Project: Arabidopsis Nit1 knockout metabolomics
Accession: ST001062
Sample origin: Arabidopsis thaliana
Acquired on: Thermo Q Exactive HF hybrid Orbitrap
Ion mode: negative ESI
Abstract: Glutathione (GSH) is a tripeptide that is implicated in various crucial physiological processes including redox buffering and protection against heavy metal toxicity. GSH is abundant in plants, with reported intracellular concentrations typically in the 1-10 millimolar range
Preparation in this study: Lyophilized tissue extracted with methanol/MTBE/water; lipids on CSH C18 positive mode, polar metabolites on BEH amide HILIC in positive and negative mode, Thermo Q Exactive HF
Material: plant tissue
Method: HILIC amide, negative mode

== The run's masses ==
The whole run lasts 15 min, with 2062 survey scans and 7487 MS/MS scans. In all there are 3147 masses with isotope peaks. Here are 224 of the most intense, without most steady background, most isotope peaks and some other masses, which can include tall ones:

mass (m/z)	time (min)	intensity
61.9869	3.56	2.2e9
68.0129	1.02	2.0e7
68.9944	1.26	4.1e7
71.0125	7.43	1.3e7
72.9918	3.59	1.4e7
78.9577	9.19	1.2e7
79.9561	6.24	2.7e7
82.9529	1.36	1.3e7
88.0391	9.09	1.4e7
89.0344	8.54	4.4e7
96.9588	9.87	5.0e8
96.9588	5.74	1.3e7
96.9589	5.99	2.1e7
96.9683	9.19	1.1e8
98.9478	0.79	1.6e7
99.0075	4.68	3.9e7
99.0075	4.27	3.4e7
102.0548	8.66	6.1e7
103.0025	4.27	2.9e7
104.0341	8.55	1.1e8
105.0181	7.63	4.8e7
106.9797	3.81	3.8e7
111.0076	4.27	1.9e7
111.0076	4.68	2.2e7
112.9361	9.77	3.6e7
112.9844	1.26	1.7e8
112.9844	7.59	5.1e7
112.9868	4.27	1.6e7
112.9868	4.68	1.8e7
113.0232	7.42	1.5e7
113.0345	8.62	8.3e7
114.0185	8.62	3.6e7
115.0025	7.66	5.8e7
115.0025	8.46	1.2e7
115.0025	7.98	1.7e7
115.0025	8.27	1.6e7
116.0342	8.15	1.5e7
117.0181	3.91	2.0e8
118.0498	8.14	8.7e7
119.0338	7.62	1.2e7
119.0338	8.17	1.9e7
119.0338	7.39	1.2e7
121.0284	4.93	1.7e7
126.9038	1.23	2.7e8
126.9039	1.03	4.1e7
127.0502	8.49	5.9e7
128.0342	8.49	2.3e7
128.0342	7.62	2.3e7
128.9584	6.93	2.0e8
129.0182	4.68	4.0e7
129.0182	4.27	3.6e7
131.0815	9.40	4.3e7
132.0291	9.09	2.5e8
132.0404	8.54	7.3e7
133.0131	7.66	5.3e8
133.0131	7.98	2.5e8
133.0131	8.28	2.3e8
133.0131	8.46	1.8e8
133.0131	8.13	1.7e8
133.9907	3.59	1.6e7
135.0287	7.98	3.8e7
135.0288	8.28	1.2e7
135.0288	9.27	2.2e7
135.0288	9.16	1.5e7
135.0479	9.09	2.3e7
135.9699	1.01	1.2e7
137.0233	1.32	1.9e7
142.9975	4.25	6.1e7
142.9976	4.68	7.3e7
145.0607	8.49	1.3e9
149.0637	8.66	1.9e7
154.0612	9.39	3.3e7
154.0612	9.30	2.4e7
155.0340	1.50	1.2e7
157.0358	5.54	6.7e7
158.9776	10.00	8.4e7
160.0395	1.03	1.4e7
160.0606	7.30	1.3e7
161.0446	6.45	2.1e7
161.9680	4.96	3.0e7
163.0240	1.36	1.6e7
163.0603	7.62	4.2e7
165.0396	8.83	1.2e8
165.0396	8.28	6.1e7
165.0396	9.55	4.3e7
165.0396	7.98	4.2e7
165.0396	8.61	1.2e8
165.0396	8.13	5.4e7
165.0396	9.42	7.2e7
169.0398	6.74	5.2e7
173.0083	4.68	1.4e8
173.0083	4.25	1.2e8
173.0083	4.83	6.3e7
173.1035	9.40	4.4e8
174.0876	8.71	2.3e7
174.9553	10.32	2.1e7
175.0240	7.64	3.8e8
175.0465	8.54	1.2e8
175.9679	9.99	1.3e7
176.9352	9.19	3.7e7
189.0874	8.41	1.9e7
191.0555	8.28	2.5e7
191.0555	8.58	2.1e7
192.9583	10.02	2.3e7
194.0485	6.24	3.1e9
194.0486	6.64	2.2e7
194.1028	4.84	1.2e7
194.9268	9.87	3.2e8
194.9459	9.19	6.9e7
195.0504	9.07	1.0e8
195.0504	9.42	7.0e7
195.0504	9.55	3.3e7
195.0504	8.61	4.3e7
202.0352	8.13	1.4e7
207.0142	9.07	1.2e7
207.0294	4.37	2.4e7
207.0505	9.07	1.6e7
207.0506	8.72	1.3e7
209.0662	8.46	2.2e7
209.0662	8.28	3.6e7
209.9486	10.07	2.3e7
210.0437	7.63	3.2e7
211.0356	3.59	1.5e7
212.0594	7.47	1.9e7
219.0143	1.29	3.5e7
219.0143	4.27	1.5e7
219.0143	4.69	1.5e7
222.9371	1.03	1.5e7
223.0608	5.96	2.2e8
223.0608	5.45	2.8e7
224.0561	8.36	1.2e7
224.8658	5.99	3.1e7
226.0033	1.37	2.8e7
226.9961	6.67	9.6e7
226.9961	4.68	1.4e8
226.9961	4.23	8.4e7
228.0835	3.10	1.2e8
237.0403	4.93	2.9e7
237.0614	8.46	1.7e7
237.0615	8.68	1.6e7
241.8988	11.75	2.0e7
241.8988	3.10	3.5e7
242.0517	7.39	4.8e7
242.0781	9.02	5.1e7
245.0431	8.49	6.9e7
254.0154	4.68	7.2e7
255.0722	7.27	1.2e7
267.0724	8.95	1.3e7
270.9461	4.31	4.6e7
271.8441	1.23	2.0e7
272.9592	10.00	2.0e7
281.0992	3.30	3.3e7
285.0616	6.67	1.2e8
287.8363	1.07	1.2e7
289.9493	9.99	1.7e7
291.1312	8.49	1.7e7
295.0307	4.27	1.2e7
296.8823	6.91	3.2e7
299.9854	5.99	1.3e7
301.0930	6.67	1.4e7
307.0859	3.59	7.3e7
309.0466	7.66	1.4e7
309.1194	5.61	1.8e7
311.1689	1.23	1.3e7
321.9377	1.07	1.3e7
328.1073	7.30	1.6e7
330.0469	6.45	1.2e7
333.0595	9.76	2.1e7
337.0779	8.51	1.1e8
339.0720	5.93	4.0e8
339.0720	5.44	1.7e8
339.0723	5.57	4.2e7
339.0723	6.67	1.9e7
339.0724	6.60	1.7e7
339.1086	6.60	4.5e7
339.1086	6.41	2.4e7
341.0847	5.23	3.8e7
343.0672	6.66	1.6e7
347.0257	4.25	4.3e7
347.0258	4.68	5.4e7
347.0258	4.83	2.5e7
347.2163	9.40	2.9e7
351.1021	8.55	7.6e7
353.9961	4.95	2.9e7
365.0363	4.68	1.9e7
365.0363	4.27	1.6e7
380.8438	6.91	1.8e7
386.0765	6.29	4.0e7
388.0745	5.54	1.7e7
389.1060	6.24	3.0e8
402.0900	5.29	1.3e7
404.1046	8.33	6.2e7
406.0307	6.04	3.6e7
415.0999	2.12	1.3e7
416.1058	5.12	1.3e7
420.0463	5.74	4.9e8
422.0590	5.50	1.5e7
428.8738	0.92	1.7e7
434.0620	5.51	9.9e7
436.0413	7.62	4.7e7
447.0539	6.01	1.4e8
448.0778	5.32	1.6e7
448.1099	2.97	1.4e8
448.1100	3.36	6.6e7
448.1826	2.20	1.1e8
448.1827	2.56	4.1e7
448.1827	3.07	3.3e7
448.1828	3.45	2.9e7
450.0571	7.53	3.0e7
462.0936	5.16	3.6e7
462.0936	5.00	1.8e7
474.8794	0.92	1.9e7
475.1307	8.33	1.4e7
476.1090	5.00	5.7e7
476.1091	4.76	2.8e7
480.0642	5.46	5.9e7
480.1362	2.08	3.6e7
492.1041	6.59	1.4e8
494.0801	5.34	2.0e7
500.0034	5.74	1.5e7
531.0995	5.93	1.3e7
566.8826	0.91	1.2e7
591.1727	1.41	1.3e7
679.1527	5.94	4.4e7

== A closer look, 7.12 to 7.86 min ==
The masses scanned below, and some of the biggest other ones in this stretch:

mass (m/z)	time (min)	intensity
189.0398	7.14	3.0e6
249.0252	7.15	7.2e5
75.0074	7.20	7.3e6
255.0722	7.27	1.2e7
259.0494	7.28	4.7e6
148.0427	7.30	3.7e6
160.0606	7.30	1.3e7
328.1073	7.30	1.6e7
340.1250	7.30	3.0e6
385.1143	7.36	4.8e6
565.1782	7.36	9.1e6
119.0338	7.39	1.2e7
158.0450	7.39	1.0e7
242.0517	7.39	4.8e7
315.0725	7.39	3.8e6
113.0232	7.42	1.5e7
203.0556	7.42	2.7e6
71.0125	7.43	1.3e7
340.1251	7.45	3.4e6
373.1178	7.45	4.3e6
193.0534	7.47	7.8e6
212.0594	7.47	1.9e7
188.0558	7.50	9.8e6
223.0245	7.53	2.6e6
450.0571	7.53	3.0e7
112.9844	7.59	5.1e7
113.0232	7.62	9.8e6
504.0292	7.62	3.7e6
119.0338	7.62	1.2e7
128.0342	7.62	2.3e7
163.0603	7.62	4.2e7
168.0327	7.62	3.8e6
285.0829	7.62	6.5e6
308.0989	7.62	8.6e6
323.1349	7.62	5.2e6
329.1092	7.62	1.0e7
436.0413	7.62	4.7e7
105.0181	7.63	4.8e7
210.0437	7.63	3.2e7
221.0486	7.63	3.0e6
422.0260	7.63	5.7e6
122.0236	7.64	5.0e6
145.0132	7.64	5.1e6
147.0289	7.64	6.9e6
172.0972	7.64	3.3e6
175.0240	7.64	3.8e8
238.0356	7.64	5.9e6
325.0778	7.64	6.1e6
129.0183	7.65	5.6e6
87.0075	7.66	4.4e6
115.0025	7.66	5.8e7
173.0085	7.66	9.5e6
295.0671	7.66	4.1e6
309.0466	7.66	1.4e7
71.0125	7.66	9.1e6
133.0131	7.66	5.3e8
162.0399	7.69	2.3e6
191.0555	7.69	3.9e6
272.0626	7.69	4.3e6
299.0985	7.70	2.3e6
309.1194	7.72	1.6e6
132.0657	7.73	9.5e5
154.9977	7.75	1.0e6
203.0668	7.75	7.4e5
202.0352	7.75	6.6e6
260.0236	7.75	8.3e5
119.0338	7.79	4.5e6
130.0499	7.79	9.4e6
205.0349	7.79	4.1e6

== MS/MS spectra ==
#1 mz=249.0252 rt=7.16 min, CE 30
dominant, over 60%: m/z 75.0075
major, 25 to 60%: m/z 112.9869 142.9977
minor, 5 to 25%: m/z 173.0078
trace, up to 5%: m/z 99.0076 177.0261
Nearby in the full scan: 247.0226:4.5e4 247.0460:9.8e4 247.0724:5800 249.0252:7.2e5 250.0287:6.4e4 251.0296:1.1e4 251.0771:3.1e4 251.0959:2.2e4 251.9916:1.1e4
Ion C8H9O9-, likely [M-H]- of C8H10O9; structure open.
Peak assignments:
m/z 173.0078 C6H5O6-
m/z 142.9977 C5H3O5-
m/z 112.9869 C4HO4-
m/z 99.0076 C4H3O3-
m/z 75.0075 C2H3O3-
Chance of each structure for C8H10O9 [M-H]-:
bis(2-hydroxyacetyl) 2-hydroxybutanedioate, O=C(CO)OC(=O)CC(O)C(=O)OC(=O)CO, p=12%
none of these, p=88%

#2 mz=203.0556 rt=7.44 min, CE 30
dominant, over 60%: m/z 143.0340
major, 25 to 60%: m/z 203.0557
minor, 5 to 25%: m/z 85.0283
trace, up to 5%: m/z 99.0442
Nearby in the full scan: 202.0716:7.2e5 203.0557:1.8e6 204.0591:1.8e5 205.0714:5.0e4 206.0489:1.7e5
Tentative composition C8H11O6-.
Peak assignments:
m/z 203.0557 C8H11O6- precursor
m/z 143.0340 C6H7O4-
m/z 85.0283 C4H5O2-

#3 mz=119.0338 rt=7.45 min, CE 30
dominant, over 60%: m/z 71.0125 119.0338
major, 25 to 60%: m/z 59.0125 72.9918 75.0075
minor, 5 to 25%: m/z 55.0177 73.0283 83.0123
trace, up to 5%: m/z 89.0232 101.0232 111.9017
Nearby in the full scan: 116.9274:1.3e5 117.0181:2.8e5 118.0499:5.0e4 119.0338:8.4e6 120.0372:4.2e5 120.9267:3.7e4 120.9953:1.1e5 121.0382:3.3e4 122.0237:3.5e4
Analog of Threonic acid (O=C(O)C(O)C(O)CO); mass difference -15.9949, -O. Likely C4H8O4, observed as [M-H]-. The scaffold is a hypothesis.
Peak assignments:
m/z 119.0338 C4H7O4- precursor
m/z 101.0232 C4H5O3-
m/z 89.0232 C3H5O3-
m/z 83.0123 C4H3O2-
m/z 75.0075 C2H3O3-
m/z 73.0283 C3H5O2-
m/z 72.9918 C2HO3-
m/z 71.0125 C3H3O2-
m/z 59.0125 C2H3O2-
m/z 55.0177 C3H3O-

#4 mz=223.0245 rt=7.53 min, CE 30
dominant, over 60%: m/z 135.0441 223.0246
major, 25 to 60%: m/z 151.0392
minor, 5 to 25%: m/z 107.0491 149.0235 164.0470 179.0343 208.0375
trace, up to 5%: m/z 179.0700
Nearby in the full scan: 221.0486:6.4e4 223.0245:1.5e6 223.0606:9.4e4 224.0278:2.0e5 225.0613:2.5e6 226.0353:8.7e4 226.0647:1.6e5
Ion C10H7O6-, likely [M-H]- of C10H8O6; structure open.
Peak assignments:
m/z 223.0246 C10H7O6- precursor
m/z 179.0343 C9H7O4-
m/z 151.0392 C8H7O3-
m/z 149.0235 C8H5O3-
m/z 135.0441 C8H7O2-
m/z 107.0491 C7H7O-
Chance of each structure for C10H8O6 [M-H]-:
O=C1OC(=O)C2CC3C(=O)OC(=O)C3CC12, p=17%
CC12C(=O)OC(=O)C1C1(C)C(=O)OC(=O)C21, p=9%
Herbaric acid, O=C(O)CC1OC(=O)c2c(O)cc(O)cc21, p=5%
CC12C(=O)OC(=O)C1CC1C(=O)OC(=O)C12, p=3%
none of these, p=66%

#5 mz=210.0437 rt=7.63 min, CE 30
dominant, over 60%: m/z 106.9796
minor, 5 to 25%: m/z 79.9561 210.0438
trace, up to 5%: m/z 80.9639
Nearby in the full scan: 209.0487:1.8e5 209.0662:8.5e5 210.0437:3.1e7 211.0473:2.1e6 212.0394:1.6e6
Ion C6H12NO5S-, likely [M-H]- of C6H13NO5S; structure open.
Peak assignments:
m/z 210.0438 C6H12NO5S- precursor
m/z 106.9796 C2H3O3S-
Chance of each structure for C6H13NO5S [M-H]-:
O=S(=O)(O)CC[N+]1([O-])CCOCC1 (in silico), p=12%
CCON(CCS(=O)(=O)O)C(C)=O (in silico), p=3%
none of these, p=85%

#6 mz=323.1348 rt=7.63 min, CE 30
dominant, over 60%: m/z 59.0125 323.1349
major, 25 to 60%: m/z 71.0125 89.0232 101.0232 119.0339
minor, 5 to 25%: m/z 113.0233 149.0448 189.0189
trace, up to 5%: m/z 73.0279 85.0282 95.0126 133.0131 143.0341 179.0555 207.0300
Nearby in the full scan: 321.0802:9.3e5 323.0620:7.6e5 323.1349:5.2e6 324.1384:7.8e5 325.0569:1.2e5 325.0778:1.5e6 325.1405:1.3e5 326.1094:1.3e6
Tentative formulas, best first: C13H23O9-, score 0.86. If C13H23O9-: assigned product ions: 149.0448 C5H9O5-, 133.0131 C4H5O5-, 119.0339 C4H7O4-, 113.0233 C5H5O3-, 101.0232 C4H5O3-, 89.0232 C3H5O3-, 85.0282 C4H5O2-, 71.0125 C3H3O2-, 59.0125 C2H3O2-.

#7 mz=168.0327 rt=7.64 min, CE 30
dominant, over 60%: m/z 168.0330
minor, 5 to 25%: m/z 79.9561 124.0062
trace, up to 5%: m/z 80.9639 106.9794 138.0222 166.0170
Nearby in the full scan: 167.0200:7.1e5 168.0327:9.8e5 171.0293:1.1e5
Tentative formulas, best first: C4H10NO4S-, score 0.88. If C4H10NO4S-: fragments: 138.0222 C3H8NO3S-, 124.0062 C2H6NO3S-, 106.9794 C2H3O3S-, 80.9639 HO3S-.

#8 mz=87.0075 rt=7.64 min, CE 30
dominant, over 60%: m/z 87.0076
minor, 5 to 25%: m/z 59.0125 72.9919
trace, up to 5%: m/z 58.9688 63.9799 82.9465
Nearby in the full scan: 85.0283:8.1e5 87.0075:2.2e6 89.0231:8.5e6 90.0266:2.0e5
Neutral losses: CO to 59.0125. Low-mass fragments fit 72.9919 C2HO3-, 59.0125 C2H3O2-.

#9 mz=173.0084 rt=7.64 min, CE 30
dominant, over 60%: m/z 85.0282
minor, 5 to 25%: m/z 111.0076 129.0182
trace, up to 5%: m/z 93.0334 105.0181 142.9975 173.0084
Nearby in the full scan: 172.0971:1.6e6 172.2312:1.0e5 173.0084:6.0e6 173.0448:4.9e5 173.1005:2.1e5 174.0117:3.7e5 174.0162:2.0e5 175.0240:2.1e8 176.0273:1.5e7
[M-H]- of C6H6O6, probably Aconitic acid, O=C(O)C=C(CC(=O)O)C(=O)O. Class: Carboxylic acids and derivatives.
Peak assignments:
m/z 173.0084 C6H5O6- precursor
m/z 129.0182 C5H5O4-
m/z 111.0076 C5H3O3-
m/z 85.0282 C4H5O2-
Chance of each structure for C6H6O6 [M-H]-:
Aconitic acid, O=C(O)C=C(CC(=O)O)C(=O)O, p=87%
none of these, p=13%

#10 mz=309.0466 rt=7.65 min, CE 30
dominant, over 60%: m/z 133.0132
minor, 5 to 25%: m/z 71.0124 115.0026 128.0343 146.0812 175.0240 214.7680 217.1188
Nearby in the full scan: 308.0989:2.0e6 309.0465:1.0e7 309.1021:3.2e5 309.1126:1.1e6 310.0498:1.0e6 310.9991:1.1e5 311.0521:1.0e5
Tentative composition C10H13O11-.
Peak assignments:
m/z 175.0240 C6H7O6-
m/z 133.0132 C4H5O5-
m/z 115.0026 C4H3O4-
m/z 71.0124 C3H3O2-

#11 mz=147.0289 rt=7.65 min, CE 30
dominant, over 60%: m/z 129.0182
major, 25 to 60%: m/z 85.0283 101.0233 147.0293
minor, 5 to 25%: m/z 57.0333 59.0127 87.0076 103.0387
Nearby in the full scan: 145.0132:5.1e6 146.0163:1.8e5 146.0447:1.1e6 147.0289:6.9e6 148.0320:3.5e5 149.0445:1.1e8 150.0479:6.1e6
Tentative composition C5H7O5-. A better scan would help confirm this.
Peak assignments:
m/z 147.0293 C5H7O5- precursor
m/z 129.0182 C5H5O4-
m/z 103.0387 C4H7O3-
m/z 101.0233 C4H5O3-
m/z 87.0076 C3H3O3-
m/z 85.0283 C4H5O2-
m/z 59.0127 C2H3O2-
m/z 57.0333 C3H5O-

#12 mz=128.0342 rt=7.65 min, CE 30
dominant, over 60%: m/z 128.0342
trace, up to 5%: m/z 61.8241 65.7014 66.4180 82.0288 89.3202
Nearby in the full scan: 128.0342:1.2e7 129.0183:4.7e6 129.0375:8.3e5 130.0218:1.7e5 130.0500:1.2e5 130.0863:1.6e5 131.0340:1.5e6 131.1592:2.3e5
Composition C5H6NO3-; not identified further. A better scan would help confirm this.

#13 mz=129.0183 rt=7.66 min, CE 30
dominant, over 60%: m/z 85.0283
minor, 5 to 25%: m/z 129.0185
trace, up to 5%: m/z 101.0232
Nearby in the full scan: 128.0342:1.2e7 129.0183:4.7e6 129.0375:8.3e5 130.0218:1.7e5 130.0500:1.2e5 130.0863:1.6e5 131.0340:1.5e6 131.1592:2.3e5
Tentative composition C5H5O4-. Possibly formed in the source.
Peak assignments:
m/z 129.0185 C5H5O4- precursor
m/z 85.0283 C4H5O2-

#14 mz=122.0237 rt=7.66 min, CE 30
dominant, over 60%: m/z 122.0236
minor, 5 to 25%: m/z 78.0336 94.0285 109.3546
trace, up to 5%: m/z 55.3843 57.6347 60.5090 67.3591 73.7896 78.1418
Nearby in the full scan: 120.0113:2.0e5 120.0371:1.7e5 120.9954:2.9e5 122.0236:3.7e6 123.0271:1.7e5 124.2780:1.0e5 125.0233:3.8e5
Ion C6H4NO2-, likely [M-H]- of C6H5NO2; structure open.

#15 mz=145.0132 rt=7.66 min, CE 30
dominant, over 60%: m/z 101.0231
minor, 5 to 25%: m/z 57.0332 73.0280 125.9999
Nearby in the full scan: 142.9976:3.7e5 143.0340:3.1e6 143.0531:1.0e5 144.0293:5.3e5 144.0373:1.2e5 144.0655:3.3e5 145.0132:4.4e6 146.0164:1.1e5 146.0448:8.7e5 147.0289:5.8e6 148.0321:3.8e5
[M-H]- of C5H6O5; best candidate, uncertain: Alpha-ketoglutaric acid, O=C(O)CCC(=O)C(=O)O.
Peak assignments:
m/z 101.0231 C4H5O3-
m/z 73.0280 C3H5O2-
m/z 57.0332 C3H5O-
Chance of each structure for C5H6O5 [M-H]-:
Alpha-ketoglutaric acid, O=C(O)CCC(=O)C(=O)O, p=61%
Acetonedicarboxylic acid, O=C(O)CC(=O)CC(=O)O, p=9%
none of these, p=30%

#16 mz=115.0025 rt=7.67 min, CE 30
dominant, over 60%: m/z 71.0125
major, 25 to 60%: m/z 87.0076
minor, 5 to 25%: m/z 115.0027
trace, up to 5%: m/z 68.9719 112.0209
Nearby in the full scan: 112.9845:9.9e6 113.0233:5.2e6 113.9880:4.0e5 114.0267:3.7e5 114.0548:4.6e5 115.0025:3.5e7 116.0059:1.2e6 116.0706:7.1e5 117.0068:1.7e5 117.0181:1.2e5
[M-H-H2O]- of C4H6O5, probably Malic acid, O=C(O)CC(O)C(=O)O. Another ion of the same compound would help confirm this.
Peak assignments:
m/z 115.0027 C4H3O4- precursor
m/z 87.0076 C3H3O3-
m/z 71.0125 C3H3O2-

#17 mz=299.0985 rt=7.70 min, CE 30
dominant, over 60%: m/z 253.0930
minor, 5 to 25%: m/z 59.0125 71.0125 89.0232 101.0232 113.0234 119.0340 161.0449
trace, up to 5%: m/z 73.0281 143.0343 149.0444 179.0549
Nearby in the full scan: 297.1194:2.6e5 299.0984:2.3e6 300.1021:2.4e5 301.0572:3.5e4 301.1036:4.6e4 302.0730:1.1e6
Composition C10H19O10-; not identified further.

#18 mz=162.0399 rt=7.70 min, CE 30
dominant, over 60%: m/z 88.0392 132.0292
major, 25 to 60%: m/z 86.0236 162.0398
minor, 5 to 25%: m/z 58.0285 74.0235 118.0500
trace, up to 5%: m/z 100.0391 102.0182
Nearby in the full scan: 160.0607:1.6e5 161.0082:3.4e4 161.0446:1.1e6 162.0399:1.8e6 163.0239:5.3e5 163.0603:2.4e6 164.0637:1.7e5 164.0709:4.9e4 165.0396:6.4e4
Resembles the [M-H]- spectrum of Serylglycine (NC(CO)C(=O)NCC(=O)O, m/z 161.0568); the precursor differs by +O -HN. So [M-H]- of C5H9NO5. Likely change: NH replaced by O (such as amide to acid). The formula is firmer than the structure.
Peak assignments:
m/z 162.0398 C5H8NO5- precursor
m/z 132.0292 C4H6NO4-
m/z 100.0391 C4H6NO2-
m/z 88.0392 C3H6NO2-
m/z 86.0236 C3H4NO2-
m/z 74.0235 C2H4NO2-
m/z 58.0285 C2H4NO-

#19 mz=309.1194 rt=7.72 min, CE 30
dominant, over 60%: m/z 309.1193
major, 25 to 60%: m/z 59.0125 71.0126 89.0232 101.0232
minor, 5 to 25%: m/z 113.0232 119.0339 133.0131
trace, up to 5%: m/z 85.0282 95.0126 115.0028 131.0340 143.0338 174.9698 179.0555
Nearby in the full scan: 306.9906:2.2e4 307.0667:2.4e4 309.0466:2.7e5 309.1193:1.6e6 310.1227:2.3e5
Tentative formulas, best first: C12H21O9-, score 0.86. If C12H21O9-: fragment formulas: 179.0555 C6H11O6-, 133.0131 C4H5O5-, 119.0339 C4H7O4-, 113.0232 C5H5O3-, 101.0232 C4H5O3-, 89.0232 C3H5O3-, 85.0282 C4H5O2-, 71.0126 C3H3O2-, 59.0125 C2H3O2-.

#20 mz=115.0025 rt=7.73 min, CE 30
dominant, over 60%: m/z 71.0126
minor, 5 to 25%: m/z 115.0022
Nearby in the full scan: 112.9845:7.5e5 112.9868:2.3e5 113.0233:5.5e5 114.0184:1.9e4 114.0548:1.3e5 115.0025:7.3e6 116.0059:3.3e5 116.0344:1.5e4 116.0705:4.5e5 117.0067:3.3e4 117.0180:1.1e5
[M-H-H2O]- of C4H6O5, probably Malic acid, O=C(O)CC(O)C(=O)O. Another ion of the same compound would help confirm this.
Peak assignments:
m/z 115.0022 C4H3O4- precursor
m/z 71.0126 C3H3O2-

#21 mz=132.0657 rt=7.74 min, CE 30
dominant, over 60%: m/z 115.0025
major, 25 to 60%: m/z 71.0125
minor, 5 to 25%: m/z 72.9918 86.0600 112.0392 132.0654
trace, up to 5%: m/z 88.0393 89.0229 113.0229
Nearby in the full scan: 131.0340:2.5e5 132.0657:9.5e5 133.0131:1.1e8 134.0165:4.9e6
Tentative composition C5H10NO3-. Some main peaks are unassigned, so the spectrum may be mixed.

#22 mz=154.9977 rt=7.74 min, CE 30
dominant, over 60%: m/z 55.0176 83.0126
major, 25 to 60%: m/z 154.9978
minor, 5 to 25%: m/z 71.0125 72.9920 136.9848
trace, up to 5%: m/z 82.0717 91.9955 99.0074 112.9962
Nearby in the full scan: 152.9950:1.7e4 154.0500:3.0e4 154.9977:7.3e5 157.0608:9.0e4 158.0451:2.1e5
Tentative composition C6H3O5-. A better scan would help confirm this.
Peak assignments:
m/z 154.9978 C6H3O5- precursor
m/z 83.0126 C4H3O2-
m/z 72.9920 C2HO3-
m/z 71.0125 C3H3O2-
m/z 55.0176 C3H3O-

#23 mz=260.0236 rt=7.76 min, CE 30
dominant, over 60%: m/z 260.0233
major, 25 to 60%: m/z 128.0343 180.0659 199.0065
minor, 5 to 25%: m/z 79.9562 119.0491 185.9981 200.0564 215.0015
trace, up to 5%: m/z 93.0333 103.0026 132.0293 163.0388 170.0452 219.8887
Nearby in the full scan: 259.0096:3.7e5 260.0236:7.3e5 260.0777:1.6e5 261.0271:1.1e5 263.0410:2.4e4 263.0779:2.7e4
[M-H]- of C9H11NO6S; best candidate, uncertain: tyrosine O-sulfate, NC(Cc1ccc(OS(=O)(=O)O)cc1)C(=O)O.
Peak assignments:
m/z 260.0233 C9H10NO6S- precursor
m/z 215.0015 C8H7O5S-
m/z 199.0065 C8H7O4S-
m/z 180.0659 C9H10NO3-
m/z 170.0452 C7H8NO4-
m/z 163.0388 C9H7O3-
m/z 132.0293 C4H6NO4-
m/z 128.0343 C5H6NO3-
m/z 119.0491 C8H7O-
Chance of each structure for C9H11NO6S [M-H]-:
tyrosine O-sulfate, NC(Cc1ccc(OS(=O)(=O)O)cc1)C(=O)O, p=64%
none of these, p=36%

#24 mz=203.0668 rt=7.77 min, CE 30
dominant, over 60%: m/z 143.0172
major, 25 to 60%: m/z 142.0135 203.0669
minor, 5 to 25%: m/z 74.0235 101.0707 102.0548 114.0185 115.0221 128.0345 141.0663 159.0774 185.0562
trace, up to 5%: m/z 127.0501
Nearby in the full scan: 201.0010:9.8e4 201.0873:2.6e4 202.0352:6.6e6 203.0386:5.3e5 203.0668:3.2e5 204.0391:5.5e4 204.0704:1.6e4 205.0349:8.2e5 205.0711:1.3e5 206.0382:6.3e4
Ion C7H11N2O5-, likely [M-H]- of C7H12N2O5; structure open. The spectrum may be mixed.

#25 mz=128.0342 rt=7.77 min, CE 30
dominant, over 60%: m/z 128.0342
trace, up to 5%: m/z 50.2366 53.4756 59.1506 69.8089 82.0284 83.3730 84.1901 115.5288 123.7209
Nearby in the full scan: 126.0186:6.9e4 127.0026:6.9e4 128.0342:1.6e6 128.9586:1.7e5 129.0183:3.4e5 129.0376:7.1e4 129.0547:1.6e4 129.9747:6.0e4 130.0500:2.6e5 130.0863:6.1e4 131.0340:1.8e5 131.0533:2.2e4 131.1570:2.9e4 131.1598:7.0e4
Composition C5H6NO3-; not identified further. A better scan would help confirm this.

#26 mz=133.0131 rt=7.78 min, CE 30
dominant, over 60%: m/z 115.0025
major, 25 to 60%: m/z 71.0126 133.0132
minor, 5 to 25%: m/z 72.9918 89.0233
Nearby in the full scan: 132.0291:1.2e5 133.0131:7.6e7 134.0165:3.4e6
Appears at about the same time as scan 16, and the two masses fit one molecule, C4H6O5, as [M-H-H2O]- there and [M-H]- here. C4H6O5, seen as [M-H]-. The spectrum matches Malic acid, O=C(O)CC(O)C(=O)O (MSI level 2).
Peak assignments:
m/z 133.0132 C4H5O5- precursor
m/z 115.0025 C4H3O4-
m/z 89.0233 C3H5O3-
m/z 72.9918 C2HO3-
m/z 71.0126 C3H3O2-

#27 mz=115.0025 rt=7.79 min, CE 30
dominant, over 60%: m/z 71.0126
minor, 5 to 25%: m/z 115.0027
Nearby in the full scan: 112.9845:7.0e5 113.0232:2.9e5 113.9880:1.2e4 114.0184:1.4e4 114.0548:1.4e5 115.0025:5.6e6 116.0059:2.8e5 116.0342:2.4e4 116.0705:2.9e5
[M-H-H2O]- of C4H6O5, probably Malic acid, O=C(O)CC(O)C(=O)O. Another ion of the same compound would help confirm this.
Peak assignments:
m/z 115.0027 C4H3O4- precursor
m/z 71.0126 C3H3O2-

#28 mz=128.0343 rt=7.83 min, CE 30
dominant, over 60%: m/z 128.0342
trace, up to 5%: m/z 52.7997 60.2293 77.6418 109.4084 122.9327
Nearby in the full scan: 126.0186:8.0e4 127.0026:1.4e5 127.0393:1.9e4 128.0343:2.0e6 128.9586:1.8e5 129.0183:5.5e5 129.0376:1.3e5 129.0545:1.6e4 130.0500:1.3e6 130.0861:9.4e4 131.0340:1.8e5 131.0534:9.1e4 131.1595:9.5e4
Composition C5H6NO3-; not identified further. A better scan would help confirm this.

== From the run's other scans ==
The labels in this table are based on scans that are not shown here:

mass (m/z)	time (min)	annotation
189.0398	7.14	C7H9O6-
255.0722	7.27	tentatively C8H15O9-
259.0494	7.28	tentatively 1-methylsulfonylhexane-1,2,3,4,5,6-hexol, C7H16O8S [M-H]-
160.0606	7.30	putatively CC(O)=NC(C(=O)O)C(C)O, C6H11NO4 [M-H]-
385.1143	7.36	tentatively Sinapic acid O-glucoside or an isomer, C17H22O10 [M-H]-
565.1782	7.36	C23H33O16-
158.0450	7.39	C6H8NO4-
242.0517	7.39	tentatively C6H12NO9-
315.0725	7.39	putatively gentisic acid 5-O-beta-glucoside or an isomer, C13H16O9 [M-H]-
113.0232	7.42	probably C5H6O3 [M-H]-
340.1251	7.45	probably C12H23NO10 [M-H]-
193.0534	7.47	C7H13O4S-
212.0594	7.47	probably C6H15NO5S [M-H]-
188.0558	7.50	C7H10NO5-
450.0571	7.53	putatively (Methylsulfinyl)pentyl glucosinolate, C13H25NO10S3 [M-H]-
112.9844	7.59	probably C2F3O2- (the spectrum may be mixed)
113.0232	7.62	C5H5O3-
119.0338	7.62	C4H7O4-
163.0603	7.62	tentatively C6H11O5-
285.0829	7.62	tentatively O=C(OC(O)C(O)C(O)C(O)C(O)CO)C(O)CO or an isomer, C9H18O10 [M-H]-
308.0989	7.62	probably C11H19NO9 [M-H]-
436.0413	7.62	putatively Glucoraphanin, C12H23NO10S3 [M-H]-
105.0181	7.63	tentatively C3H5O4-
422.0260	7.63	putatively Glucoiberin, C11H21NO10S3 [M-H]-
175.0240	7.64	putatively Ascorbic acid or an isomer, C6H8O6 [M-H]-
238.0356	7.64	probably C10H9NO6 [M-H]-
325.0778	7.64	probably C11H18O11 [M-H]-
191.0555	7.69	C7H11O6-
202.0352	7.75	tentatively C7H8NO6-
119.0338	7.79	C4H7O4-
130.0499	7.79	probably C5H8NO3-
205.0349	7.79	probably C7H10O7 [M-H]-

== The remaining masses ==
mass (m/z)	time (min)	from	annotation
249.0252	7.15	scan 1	probably C8H10O9 [M-H]-
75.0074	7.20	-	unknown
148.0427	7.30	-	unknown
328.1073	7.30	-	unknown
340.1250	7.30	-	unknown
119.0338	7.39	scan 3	probably C4H8O4 [M-H]-
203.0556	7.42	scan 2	tentatively C8H11O6-
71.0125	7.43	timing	probably an in-source fragment of the molecule that gives 119.0338 (C4H8O4)
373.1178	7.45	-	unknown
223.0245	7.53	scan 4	probably C10H8O6 [M-H]-
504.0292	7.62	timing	probably [M-H+HCOONa]- of the molecule that gives 436.0413 (putatively Glucoraphanin)
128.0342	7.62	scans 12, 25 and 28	probably C5H6NO3-
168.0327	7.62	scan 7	unknown
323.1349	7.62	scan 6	unknown
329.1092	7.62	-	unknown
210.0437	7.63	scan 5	probably C6H13NO5S [M-H]-
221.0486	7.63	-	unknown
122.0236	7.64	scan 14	probably C6H5NO2 [M-H]-
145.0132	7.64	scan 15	tentatively Alpha-ketoglutaric acid, C5H6O5 [M-H]-
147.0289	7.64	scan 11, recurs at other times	tentatively C5H7O5- (perhaps background, or a peak's tail)
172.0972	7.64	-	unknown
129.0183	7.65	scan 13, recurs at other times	tentatively C5H5O4- (perhaps background, or a peak's tail)
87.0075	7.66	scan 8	unknown
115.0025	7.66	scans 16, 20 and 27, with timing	probably [M-H-H2O]- of the molecule that gives 133.0131 (putatively Malic acid)
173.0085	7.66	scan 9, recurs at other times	likely Aconitic acid, C6H6O6 [M-H]- (perhaps background, or a peak's tail)
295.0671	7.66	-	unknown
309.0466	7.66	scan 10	tentatively C10H13O11-
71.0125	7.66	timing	probably an in-source fragment of the molecule that gives 133.0131 (putatively Malic acid)
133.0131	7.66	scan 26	putatively Malic acid, C4H6O5 [M-H]-
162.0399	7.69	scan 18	probably C5H9NO5 [M-H]-
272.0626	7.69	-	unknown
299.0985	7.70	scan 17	probably C10H19O10-
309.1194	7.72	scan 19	unknown
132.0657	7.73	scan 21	tentatively C5H10NO3- (the spectrum may be mixed)
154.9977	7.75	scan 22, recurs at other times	tentatively C6H3O5- (perhaps background, or a peak's tail)
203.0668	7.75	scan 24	probably C7H12N2O5 [M-H]- (the spectrum may be mixed)
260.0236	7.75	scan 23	tentatively tyrosine O-sulfate, C9H11NO6S [M-H]-

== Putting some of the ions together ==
- At 7.39 min, 2 masses probably come from one molecule, C4H8O4: 119.0338 [M-H]- and 71.0125 fragment.
- At 7.62 min, 2 masses probably come from one molecule, putatively Glucoraphanin (C12H23NO10S3): 436.0413 [M-H]- and 504.0292 [M-H+HCOONa]-.
- At 7.66 min, 3 masses probably come from one molecule, putatively Malic acid (C4H6O5): 133.0131 [M-H]-, 115.0025 [M-H-H2O]- and 71.0125 fragment.